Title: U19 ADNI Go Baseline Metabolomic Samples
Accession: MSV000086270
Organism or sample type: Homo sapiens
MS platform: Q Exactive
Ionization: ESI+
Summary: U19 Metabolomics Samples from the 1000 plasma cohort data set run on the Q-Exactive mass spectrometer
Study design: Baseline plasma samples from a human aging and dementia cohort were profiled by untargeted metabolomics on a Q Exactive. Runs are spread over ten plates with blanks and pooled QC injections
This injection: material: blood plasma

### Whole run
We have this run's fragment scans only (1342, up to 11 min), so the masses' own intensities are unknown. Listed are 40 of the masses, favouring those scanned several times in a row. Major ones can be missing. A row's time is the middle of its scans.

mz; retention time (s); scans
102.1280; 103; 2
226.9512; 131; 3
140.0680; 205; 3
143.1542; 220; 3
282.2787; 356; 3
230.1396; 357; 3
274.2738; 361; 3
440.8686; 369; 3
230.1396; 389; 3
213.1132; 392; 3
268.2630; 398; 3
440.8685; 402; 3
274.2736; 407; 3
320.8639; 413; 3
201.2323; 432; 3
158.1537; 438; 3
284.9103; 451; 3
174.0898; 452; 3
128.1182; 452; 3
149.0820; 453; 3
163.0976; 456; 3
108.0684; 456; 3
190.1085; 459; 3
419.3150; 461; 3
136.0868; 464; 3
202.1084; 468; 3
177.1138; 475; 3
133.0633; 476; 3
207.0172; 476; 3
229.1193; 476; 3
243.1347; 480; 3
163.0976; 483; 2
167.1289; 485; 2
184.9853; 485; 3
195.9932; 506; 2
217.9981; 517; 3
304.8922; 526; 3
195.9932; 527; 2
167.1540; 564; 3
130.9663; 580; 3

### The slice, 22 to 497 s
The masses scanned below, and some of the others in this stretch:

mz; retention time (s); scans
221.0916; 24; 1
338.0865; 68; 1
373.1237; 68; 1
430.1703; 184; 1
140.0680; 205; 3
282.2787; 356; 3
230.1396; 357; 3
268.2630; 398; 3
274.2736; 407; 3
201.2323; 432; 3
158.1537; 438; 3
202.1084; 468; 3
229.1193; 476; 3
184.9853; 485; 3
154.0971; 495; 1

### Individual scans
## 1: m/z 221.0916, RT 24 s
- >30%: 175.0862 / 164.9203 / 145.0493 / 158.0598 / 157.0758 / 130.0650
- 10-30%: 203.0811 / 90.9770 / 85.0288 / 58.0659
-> Ion C11H13N2O3+, likely [M+H]+ of C11H12N2O3; structure open. (p = 0.96).
Ranked candidates for C11H12N2O3 [M+H]+:
- Oxindolylalanine, NC(CC1C(=O)Nc2ccccc21)C(=O)O (27%)
- 2-amino-3-(3-hydroxyindol-3-yl)propanoic acid, NC(CC1(O)C=Nc2ccccc21)C(=O)O (6%)
- O=CC1CC2(O)c3ccccc3NC2(O)N1 (5%)
- O=C(O)C1CC2(O)c3ccccc3NC2N1 (4%)
- none of these (58%)
Fragment ions:
- 58.0659 C3H8N+
- 85.0288 C4H5O2+
- 130.0650 C9H8N+
- 157.0758 C10H9N2+
- 158.0598 C10H8NO+
- 175.0862 C10H11N2O+
- 203.0811 C11H11N2O2+

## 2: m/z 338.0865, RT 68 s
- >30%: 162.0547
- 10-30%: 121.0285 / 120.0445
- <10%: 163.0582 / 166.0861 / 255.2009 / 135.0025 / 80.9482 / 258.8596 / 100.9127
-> Composition C15H16NO8+; not identified further. (p = 0.97).
Fragment ions:
- 120.0445 C7H6NO+
- 121.0285 C7H5O2+
- 162.0547 C9H8NO2+
- 166.0861 C9H12NO2+

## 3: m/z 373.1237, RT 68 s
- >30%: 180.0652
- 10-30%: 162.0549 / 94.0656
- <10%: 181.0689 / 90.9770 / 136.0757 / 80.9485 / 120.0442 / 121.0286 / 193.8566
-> Ion C15H21N2O9+, likely [M+NH4]+ of C15H17NO9; structure open. (p = 0.98). Likely class: Organooxygen compounds.
Ranked candidates for C15H17NO9 [M+NH4]+:
- CC(=O)Nc1ccc(C(=O)OC2OC(C(=O)O)C(O)C(O)C2O)cc1 (in silico) (20%)
- none of these (80%)
Fragment ions:
- 94.0656 C6H8N+
- 136.0757 C8H10NO+
- 162.0549 C9H8NO2+
- 180.0652 C9H10NO3+

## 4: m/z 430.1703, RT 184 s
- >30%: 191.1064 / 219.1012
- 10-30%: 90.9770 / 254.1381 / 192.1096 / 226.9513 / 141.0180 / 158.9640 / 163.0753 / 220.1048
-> Ion C19H28NO10+, likely [M+NH4]+ of C19H24O10; structure open. (p = 0.98).
Ranked candidates for C19H24O10 [M+NH4]+:
- CC(Cc1ccc(C(C)C(=O)OC2OC(C(=O)O)C(O)C(O)C2O)cc1)C(=O)O (14%)
- CC(Cc1ccc(C(C)C(=O)O)cc1)C(=O)OC1OC(C(=O)O)C(O)C(O)C1O (in silico) (4%)
- none of these (82%)
Fragment ions:
- 141.0180 C6H5O4+
- 163.0753 C10H11O2+
- 191.1064 C12H15O2+
- 219.1012 C13H15O3+
- 254.1381 C13H20NO4+

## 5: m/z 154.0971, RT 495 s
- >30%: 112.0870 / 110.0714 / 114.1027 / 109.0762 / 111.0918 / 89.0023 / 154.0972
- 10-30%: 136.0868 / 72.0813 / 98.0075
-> Composition C7H12N3O+; not identified further. (p = 1.00).
Fragment ions:
- 72.0813 C4H10N+
- 109.0762 C6H9N2+
- 110.0714 C5H8N3+
- 111.0918 C6H11N2+
- 112.0870 C5H10N3+
- 136.0868 C7H10N3+
- 154.0972 C7H12N3O+ (precursor)

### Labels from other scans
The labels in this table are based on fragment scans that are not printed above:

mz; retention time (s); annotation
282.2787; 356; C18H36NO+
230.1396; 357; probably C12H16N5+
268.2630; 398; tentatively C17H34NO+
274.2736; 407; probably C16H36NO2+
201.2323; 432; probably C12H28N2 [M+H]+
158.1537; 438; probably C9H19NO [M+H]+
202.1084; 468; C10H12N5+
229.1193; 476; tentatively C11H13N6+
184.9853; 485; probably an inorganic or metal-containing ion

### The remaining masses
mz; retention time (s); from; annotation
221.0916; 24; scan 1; probably C11H12N2O3 [M+H]+
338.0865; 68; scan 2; C15H16NO8+
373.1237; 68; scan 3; probably C15H17NO9 [M+NH4]+
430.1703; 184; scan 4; probably C19H24O10 [M+NH4]+
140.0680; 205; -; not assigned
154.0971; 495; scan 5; C7H12N3O+